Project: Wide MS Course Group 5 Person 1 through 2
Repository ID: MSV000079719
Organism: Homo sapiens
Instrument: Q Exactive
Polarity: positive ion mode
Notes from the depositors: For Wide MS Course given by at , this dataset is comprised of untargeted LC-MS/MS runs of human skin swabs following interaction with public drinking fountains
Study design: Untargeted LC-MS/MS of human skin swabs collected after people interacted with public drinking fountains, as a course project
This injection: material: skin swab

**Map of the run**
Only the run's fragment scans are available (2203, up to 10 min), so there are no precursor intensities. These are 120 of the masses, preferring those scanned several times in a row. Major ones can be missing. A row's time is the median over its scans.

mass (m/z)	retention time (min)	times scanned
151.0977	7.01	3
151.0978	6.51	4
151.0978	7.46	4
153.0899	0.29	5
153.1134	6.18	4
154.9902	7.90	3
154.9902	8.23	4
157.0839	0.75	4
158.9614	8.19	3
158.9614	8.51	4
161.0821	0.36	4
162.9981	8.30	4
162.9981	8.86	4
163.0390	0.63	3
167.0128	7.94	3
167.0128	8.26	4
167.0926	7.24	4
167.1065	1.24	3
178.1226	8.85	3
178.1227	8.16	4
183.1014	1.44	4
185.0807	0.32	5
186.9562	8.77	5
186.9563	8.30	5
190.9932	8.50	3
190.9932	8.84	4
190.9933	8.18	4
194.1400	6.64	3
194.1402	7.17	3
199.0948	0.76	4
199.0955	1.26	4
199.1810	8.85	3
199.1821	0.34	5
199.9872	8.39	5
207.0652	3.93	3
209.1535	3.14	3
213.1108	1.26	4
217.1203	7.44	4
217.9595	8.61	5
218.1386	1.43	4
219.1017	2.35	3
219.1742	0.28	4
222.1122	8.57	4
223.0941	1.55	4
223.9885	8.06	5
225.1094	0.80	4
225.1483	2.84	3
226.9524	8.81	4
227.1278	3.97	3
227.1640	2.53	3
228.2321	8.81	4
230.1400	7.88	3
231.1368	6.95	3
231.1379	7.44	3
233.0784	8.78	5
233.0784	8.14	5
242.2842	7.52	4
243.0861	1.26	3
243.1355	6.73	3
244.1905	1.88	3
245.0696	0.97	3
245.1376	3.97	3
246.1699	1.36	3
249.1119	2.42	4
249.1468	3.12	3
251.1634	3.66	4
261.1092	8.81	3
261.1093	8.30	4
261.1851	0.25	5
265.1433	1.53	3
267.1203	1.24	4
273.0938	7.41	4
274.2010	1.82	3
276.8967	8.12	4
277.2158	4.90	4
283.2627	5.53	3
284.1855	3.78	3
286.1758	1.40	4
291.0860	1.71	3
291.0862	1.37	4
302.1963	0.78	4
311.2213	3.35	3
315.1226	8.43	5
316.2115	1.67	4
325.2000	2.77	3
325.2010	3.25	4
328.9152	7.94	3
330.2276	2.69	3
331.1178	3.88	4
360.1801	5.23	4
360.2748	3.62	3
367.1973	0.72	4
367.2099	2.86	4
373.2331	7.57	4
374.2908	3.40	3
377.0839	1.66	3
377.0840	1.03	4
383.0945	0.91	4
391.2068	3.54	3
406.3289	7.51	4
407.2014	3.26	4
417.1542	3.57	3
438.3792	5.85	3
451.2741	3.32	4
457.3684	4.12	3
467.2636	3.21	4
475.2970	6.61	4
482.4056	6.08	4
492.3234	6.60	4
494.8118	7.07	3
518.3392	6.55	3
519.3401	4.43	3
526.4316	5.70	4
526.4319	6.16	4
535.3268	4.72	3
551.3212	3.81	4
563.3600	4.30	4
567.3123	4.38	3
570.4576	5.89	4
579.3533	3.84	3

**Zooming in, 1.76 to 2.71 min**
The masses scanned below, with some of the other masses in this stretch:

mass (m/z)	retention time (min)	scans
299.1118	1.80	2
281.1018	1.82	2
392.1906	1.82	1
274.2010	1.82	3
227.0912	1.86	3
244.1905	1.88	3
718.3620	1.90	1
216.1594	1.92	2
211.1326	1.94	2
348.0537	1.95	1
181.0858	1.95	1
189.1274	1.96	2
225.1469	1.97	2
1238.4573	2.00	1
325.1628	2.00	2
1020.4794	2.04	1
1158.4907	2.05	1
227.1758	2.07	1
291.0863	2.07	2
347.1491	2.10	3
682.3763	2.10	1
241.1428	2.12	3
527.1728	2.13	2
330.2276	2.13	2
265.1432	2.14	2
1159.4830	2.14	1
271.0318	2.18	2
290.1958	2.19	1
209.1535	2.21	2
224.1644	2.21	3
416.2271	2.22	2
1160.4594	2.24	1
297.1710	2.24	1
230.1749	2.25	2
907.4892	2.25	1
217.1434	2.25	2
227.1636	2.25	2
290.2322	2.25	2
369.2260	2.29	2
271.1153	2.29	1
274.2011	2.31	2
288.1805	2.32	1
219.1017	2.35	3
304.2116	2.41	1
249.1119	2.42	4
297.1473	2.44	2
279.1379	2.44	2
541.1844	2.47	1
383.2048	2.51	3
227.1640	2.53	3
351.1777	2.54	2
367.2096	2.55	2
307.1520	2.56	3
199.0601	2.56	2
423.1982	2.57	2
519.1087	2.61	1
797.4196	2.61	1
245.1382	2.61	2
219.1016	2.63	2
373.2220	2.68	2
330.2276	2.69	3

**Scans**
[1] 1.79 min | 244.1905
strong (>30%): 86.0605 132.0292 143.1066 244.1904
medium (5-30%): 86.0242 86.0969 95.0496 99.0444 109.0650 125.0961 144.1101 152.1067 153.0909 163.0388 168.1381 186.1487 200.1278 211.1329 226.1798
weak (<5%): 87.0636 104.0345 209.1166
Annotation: C13H26NO3+; most likely C13H25NO3 as [M+H]+. No structure assigned.
Peak formulas, by exact mass:
  86.0242 = C3H4NO2+
  86.0605 = C4H8NO+
  86.0969 = C5H12N+
  95.0496 = C6H7O+
  99.0444 = C5H7O2+
  104.0345 = C3H6NO3+
  109.0650 = C7H9O+
  143.1066 = C8H15O2+
  168.1381 = C10H18NO+ loss of C3H8O2
  186.1487 = C10H20NO2+ loss of C3H6O
  200.1278 = C10H18NO3+ loss of C3H8
  226.1798 = C13H24NO2+ loss of H2O
  244.1904 = C13H26NO3+ precursor

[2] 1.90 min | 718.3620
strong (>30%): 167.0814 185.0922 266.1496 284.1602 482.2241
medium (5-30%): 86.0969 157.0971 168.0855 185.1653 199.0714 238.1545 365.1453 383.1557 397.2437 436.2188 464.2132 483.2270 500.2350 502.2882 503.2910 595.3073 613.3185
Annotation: C30H52N7O13+; most likely C30H51N7O13 as [M+H]+. No structure assigned.
Peak formulas, by exact mass:
  86.0969 = C5H12N+
  157.0971 = C7H13N2O2+
  167.0814 = C8H11N2O2+
  185.0922 = C8H13N2O3+
  185.1653 = C10H21N2O+
  199.0714 = C8H11N2O4+
  238.1545 = C12H20N3O2+
  266.1496 = C13H20N3O3+
  284.1602 = C13H22N3O4+
  613.3185 = C27H45N6O10+

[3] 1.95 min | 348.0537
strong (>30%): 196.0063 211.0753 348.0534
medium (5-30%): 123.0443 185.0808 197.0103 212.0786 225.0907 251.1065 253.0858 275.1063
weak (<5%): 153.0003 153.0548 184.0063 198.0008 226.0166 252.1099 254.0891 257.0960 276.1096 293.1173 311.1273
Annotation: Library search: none. Candidate ion formulas, none certain: C16H14NO6S+, score 0.56. Top candidate: [M+H]+ of C16H13NO6S. Assuming C16H14NO6S+: assigned ions: 253.0858 C16H13O3+, 225.0907 C15H13O2+, 211.0753 C14H11O2+, 196.0063 C8H6NO3S+, 123.0443 C7H7O2+.

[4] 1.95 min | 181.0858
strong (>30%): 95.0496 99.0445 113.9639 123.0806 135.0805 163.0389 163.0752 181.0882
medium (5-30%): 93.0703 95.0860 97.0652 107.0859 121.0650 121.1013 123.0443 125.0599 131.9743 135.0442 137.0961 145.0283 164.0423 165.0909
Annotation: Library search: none. No formula scored well. Mass differences fit H2O to 163.0752, C2H4O2 to 121.0650, C2H2O3 to 107.0859, C3H2O3 to 95.0860. By mass alone: 137.0961 C9H13O+, 125.0599 C7H9O2+, 123.0443 C7H7O2+, 121.0650 C8H9O+, 107.0859 C8H11+, 99.0445 C5H7O2+, 97.0652 C6H9O+, 95.0860 C7H11+, 95.0496 C6H7O+, 93.0703 C7H9+.

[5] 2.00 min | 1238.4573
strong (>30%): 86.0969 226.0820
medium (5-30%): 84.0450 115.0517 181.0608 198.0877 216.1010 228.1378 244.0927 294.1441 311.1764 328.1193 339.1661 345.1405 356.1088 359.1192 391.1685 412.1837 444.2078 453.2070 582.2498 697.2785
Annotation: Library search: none. No formula scored well. By mass alone: 86.0969 C5H12N+, 84.0450 C4H6NO+. Commonly read as 86.0969 (leucine or isoleucine immonium), 84.0450 (glutamate or glutamine fragment), though other structures fit.

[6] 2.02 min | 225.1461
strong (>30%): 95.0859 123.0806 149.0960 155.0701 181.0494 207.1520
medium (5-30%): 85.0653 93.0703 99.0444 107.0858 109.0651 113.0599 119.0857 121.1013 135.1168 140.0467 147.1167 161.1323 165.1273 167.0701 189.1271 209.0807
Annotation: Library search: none. No formula scored well. By mass alone: 149.0960 C10H13O+, 85.0653 C5H9O+.

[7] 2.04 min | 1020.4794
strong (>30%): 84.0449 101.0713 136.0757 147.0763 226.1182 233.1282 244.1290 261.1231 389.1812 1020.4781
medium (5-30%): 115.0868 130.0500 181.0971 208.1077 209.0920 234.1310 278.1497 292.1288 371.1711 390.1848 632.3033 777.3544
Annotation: Ion formula probably C48H66N11O14+.
Peak formulas, by exact mass:
  84.0449 = C4H6NO+
  101.0713 = C4H9N2O+
  115.0868 = C5H11N2O+
  130.0500 = C5H8NO3+
  136.0757 = C8H10NO+
  147.0763 = C5H11N2O3+
  181.0971 = C9H13N2O2+
  208.1077 = C10H14N3O2+
  209.0920 = C10H13N2O3+
  226.1182 = C10H16N3O3+
  233.1282 = C13H17N2O2+
  244.1290 = C10H18N3O4+
  261.1231 = C14H17N2O3+
  278.1497 = C14H20N3O3+
  292.1288 = C14H18N3O4+
  1020.4781 = C48H66N11O14+ precursor

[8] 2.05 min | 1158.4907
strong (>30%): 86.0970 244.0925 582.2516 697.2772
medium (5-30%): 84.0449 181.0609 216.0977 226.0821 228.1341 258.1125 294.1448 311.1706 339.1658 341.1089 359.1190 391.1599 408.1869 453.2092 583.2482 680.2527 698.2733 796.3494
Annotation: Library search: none. No formula scored well. By mass alone: 86.0970 C5H12N+, 84.0449 C4H6NO+. Commonly read as 86.0970 (leucine or isoleucine immonium), though other structures fit.

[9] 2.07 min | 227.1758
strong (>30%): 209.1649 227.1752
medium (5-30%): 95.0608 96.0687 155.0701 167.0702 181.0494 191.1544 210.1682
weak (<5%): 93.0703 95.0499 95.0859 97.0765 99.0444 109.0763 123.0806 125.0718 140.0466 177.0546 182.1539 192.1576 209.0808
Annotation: Ion formula probably C12H23N2O2+.
Peak formulas, by exact mass:
  93.0703 = C7H9+
  95.0499 = C6H7O+
  95.0608 = C5H7N2+
  95.0859 = C7H11+
  97.0765 = C5H9N2+
  99.0444 = C5H7O2+
  109.0763 = C6H9N2+
  125.0718 = C6H9N2O+
  182.1539 = C11H20NO+ loss of CH3NO
  191.1544 = C12H19N2+ loss of 2 H2O
  209.1649 = C12H21N2O+ loss of H2O
  227.1752 = C12H23N2O2+ precursor

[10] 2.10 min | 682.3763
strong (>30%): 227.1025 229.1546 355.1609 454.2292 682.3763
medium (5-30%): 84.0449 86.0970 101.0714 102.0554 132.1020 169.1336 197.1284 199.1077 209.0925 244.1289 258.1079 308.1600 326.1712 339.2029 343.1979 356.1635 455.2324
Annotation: C31H52N7O10+; most likely C31H51N7O10 as [M+H]+. No structure assigned. Class: Carboxylic acids and derivatives.
Peak formulas, by exact mass:
  84.0449 = C4H6NO+
  86.0970 = C5H12N+
  101.0714 = C4H9N2O+
  102.0554 = C4H8NO2+
  132.1020 = C6H14NO2+
  169.1336 = C9H17N2O+
  197.1284 = C10H17N2O2+
  199.1077 = C9H15N2O3+
  209.0925 = C10H13N2O3+
  227.1025 = C10H15N2O4+
  229.1546 = C11H21N2O3+
  244.1289 = C10H18N3O4+
  258.1079 = C10H16N3O5+
  308.1600 = C15H22N3O4+
  454.2292 = C20H32N5O7+
  682.3763 = C31H52N7O10+ precursor

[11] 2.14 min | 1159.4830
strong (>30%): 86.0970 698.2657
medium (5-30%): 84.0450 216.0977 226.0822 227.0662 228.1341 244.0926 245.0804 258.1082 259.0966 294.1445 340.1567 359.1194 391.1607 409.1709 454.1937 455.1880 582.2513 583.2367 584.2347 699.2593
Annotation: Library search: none. No formula scored well. By mass alone: 86.0970 C5H12N+, 84.0450 C4H6NO+. Commonly read as 86.0970 (leucine or isoleucine immonium), though other structures fit.

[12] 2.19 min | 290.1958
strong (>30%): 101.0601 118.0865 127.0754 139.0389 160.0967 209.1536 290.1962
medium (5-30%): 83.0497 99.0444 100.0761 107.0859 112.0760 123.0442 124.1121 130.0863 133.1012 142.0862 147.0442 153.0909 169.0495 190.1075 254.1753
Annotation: Ion formula probably C14H28NO5+. The call may need more than this one scan.
Peak formulas, by exact mass:
  83.0497 = C5H7O+
  99.0444 = C5H7O2+
  101.0601 = C5H9O2+
  107.0859 = C8H11+
  123.0442 = C7H7O2+
  127.0754 = C7H11O2+
  139.0389 = C7H7O3+
  147.0442 = C9H7O2+
  153.0909 = C9H13O2+
  160.0967 = C7H14NO3+
  190.1075 = C8H16NO4+
  209.1536 = C13H21O2+
  254.1753 = C14H24NO3+ loss of 2 H2O
  290.1962 = C14H28NO5+ precursor

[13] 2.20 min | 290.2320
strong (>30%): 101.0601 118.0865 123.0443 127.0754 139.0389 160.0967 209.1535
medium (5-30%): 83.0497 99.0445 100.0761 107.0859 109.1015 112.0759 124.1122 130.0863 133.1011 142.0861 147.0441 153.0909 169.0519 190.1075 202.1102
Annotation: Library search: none. No formula scored well. By mass alone: 160.0967 C7H14NO3+, 130.0863 C6H12NO2+, 118.0865 C5H12NO2+, 101.0601 C5H9O2+, 100.0761 C5H10NO+, 83.0497 C5H7O+.

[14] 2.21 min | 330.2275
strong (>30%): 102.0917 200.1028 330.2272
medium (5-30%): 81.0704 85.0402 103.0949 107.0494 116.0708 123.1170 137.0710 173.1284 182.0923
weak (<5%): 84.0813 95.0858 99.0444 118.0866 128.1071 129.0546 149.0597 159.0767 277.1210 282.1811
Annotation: C17H32NO5+; most likely C17H31NO5 as [M+H]+. No structure assigned. Class: Fatty Acyls. A better scan would help confirm this.
Peak formulas, by exact mass:
  81.0704 = C6H9+
  99.0444 = C5H7O2+
  102.0917 = C5H12NO+
  107.0494 = C7H7O+
  116.0708 = C5H10NO2+
  123.1170 = C9H15+
  129.0546 = C6H9O3+
  149.0597 = C9H9O2+
  330.2272 = C17H32NO5+ precursor
Candidates for C17H31NO5 [M+H]+, with the chance of each:
  CCOC(=O)CCC(=O)OC1CC(C)(C)N(CCO)C(C)(C)C1 (in silico) 0.16
  CCOC(=O)CCC(=O)OC(C)N1C(C)(C)CC(O)CC1(C)C 0.03
  none of these 0.81

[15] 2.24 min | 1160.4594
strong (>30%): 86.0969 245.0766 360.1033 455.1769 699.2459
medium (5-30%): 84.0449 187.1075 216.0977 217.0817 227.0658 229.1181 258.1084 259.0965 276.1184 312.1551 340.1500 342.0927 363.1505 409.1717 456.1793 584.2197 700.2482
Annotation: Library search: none. No formula scored well. By mass alone: 86.0969 C5H12N+, 84.0449 C4H6NO+. Commonly read as 86.0969 (leucine or isoleucine immonium), though other structures fit.

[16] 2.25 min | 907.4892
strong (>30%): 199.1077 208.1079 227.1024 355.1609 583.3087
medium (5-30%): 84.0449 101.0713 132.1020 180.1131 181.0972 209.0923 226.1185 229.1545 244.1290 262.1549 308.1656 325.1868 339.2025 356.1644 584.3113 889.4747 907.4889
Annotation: C41H67N10O13+; most likely C41H66N10O13 as [M+H]+. No structure assigned.
Peak formulas, by exact mass:
  84.0449 = C4H6NO+
  101.0713 = C4H9N2O+
  132.1020 = C6H14NO2+
  180.1131 = C9H14N3O+
  181.0972 = C9H13N2O2+
  199.1077 = C9H15N2O3+
  208.1079 = C10H14N3O2+
  209.0923 = C10H13N2O3+
  226.1185 = C10H16N3O3+
  227.1024 = C10H15N2O4+
  229.1545 = C11H21N2O3+
  244.1290 = C10H18N3O4+
  262.1549 = C14H20N3O2+
  308.1656 = C20H22NO2+
  889.4747 = C41H65N10O12+ loss of H2O
  907.4889 = C41H67N10O13+ precursor

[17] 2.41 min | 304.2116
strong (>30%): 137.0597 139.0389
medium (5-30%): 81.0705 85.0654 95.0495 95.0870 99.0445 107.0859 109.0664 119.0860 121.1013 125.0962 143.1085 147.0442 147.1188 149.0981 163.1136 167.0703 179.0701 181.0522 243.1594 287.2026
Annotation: Ion formula probably C15H30NO5+. The call may need more than this one scan.
Peak formulas, by exact mass:
  81.0705 = C6H9+
  85.0654 = C5H9O+
  95.0495 = C6H7O+
  99.0445 = C5H7O2+
  107.0859 = C8H11+
  119.0860 = C9H11+
  137.0597 = C8H9O2+
  139.0389 = C7H7O3+
  147.0442 = C9H7O2+
  167.0703 = C9H11O3+
  243.1594 = C13H23O4+ loss of C2H7NO

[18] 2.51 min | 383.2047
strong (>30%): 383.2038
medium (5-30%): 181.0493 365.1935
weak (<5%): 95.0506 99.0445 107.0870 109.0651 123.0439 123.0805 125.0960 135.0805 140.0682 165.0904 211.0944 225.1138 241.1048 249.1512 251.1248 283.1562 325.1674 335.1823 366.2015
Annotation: C18H32NaO7+; most likely C18H32O7 as [M+Na]+. No structure assigned.
Peak formulas, by exact mass:
  99.0445 = C5H7O2+
  109.0651 = C7H9O+
  123.0439 = C7H7O2+
  165.0904 = C10H13O2+
  181.0493 = C9H9O4+
  211.0944 = C9H16NaO4+
  241.1048 = C10H18NaO5+
  251.1248 = C12H20NaO4+
  335.1823 = C17H28NaO5+ loss of CH4O2
  365.1935 = C18H30NaO6+ loss of H2O
  383.2038 = C18H32NaO7+ precursor

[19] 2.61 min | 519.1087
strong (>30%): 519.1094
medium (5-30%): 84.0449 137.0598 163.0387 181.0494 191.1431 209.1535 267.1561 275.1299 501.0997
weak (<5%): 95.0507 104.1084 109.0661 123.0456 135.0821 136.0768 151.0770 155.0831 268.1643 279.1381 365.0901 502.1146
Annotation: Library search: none. No formula scored well. Mass differences fit H2O to 501.0997. By mass alone: 84.0449 C4H6NO+. Commonly read as 84.0449 (glutamate or glutamine fragment), though other structures fit.

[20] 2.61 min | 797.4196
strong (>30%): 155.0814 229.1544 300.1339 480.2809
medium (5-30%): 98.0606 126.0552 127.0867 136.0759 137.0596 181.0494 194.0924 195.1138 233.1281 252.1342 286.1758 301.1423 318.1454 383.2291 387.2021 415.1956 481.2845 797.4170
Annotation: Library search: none. No formula scored well. By mass alone: 155.0814 C7H11N2O2+, 136.0759 C8H10NO+, 127.0867 C6H11N2O+, 126.0552 C6H8NO2+, 98.0606 C5H8NO+.

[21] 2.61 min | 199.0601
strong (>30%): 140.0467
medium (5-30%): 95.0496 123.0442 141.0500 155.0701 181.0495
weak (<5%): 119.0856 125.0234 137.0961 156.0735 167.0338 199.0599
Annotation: [M+H]+ of Syringic acid (C9H10O5); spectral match. COc1cc(C(=O)O)cc(OC)c1O.
Peak formulas, by exact mass:
  95.0496 = C6H7O+
  123.0442 = C7H7O2+ loss of C2H4O3
  125.0234 = C6H5O3+ loss of C3H6O2
  140.0467 = C7H8O3+•
  155.0701 = C8H11O3+ loss of CO2
  167.0338 = C8H7O4+ loss of CH4O
  181.0495 = C9H9O4+ loss of H2O
  199.0599 = C9H11O5+ precursor

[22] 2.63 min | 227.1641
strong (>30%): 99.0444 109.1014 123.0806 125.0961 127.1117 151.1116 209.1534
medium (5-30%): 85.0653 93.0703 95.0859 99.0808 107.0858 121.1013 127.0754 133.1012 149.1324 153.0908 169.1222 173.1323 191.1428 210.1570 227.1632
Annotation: Ion formula C13H23O3+; adduct and structure open.
Peak formulas, by exact mass:
  85.0653 = C5H9O+
  93.0703 = C7H9+
  95.0859 = C7H11+
  99.0444 = C5H7O2+
  99.0808 = C6H11O+
  107.0858 = C8H11+
  109.1014 = C8H13+
  127.0754 = C7H11O2+
  127.1117 = C8H15O+
  149.1324 = C11H17+ loss of C2H6O3
  151.1116 = C10H15O+ loss of C3H8O2
  153.0908 = C9H13O2+ loss of C4H10O
  169.1222 = C10H17O2+ loss of C3H6O
  173.1323 = C13H17+ loss of 3 H2O
  191.1428 = C13H19O+ loss of 2 H2O
  209.1534 = C13H21O2+ loss of H2O
  227.1632 = C13H23O3+ precursor

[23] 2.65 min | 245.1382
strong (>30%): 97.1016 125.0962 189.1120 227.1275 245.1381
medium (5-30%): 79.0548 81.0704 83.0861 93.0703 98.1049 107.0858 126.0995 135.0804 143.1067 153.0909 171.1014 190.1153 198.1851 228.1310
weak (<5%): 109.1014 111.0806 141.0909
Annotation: Ion formula C12H21O5+; adduct and structure open.
Peak formulas, by exact mass:
  79.0548 = C6H7+
  81.0704 = C6H9+
  83.0861 = C6H11+
  93.0703 = C7H9+
  97.1016 = C7H13+
  107.0858 = C8H11+
  109.1014 = C8H13+
  143.1067 = C8H15O2+
  153.0909 = C9H13O2+ loss of C3H8O3
  171.1014 = C9H15O3+ loss of C3H6O2
  189.1120 = C9H17O4+ loss of C3H4O
  227.1275 = C12H19O4+ loss of H2O
  245.1381 = C12H21O5+ precursor

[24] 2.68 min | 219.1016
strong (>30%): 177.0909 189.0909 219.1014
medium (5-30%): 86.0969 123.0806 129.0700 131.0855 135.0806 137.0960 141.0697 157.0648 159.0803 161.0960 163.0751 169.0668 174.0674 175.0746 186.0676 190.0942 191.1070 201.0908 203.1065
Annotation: Level 4: C13H15O3+.
Peak formulas, by exact mass:
  129.0700 = C10H9+ loss of C3H6O3
  131.0855 = C10H11+ loss of C3H4O3
  137.0960 = C9H13O+ loss of C4H2O2
  141.0697 = C11H9+ loss of C2H6O3
  157.0648 = C11H9O+ loss of C2H6O2
  159.0803 = C11H11O+ loss of C2H4O2
  161.0960 = C11H13O+ loss of C2H2O2
  163.0751 = C10H11O2+ loss of C3H4O
  174.0674 = C11H10O2+•
  175.0746 = C11H11O2+ loss of C2H4O
  177.0909 = C11H13O2+ loss of C2H2O
  186.0676 = C12H10O2+•
  189.0909 = C12H13O2+ loss of CH2O
  191.1070 = C12H15O2+ loss of CO
  201.0908 = C13H13O2+ loss of H2O
  219.1014 = C13H15O3+ precursor

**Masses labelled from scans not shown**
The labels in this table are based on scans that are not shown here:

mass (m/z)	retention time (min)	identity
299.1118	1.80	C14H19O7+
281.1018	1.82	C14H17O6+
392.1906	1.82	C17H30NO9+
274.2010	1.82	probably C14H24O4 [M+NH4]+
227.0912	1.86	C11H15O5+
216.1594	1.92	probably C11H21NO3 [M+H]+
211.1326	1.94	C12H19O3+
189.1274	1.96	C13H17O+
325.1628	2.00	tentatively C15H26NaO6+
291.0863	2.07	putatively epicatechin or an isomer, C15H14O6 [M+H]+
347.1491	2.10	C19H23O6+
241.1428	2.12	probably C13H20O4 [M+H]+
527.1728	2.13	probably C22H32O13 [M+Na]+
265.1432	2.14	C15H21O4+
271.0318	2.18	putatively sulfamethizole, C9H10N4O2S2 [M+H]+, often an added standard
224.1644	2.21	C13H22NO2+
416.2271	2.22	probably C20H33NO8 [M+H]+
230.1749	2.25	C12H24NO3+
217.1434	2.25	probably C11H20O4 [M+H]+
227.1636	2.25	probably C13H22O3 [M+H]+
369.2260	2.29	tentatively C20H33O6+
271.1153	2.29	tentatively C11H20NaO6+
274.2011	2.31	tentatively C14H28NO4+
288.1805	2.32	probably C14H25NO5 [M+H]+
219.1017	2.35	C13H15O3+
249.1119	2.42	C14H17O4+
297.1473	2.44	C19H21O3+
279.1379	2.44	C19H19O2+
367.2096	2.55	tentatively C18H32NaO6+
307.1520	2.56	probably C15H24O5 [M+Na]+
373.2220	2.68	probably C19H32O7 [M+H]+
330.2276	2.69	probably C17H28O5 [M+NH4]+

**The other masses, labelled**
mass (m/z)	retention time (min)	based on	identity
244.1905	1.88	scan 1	probably C13H25NO3 [M+H]+
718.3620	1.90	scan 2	probably C30H51N7O13 [M+H]+
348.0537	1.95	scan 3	not assigned
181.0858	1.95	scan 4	not assigned
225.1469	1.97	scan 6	not assigned
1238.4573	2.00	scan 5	not assigned
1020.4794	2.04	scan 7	tentatively C48H66N11O14+
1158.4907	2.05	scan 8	not assigned
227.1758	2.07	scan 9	tentatively C12H23N2O2+
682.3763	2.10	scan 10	probably C31H51N7O10 [M+H]+
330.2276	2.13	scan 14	probably C17H31NO5 [M+H]+
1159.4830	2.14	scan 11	not assigned
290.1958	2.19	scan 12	tentatively C14H28NO5+
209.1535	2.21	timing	probably [M+H-H2O]+ of the molecule that gives 227.1636 (C13H22O3)
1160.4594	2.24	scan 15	not assigned
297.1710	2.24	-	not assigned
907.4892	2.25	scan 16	probably C41H66N10O13 [M+H]+
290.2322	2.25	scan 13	not assigned
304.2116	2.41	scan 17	tentatively C15H30NO5+
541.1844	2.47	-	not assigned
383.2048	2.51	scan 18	probably C18H32O7 [M+Na]+
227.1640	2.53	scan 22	C13H23O3+
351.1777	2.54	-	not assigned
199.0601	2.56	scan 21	putatively Syringic acid, C9H10O5 [M+H]+
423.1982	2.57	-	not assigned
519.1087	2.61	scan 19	not assigned
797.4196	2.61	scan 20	not assigned
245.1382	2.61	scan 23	C12H21O5+
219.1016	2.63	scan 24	C13H15O3+

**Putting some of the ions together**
- At 2.25 min, 2 masses probably come from one molecule, C13H22O3: 227.1636 [M+H]+ and 209.1535 [M+H-H2O]+.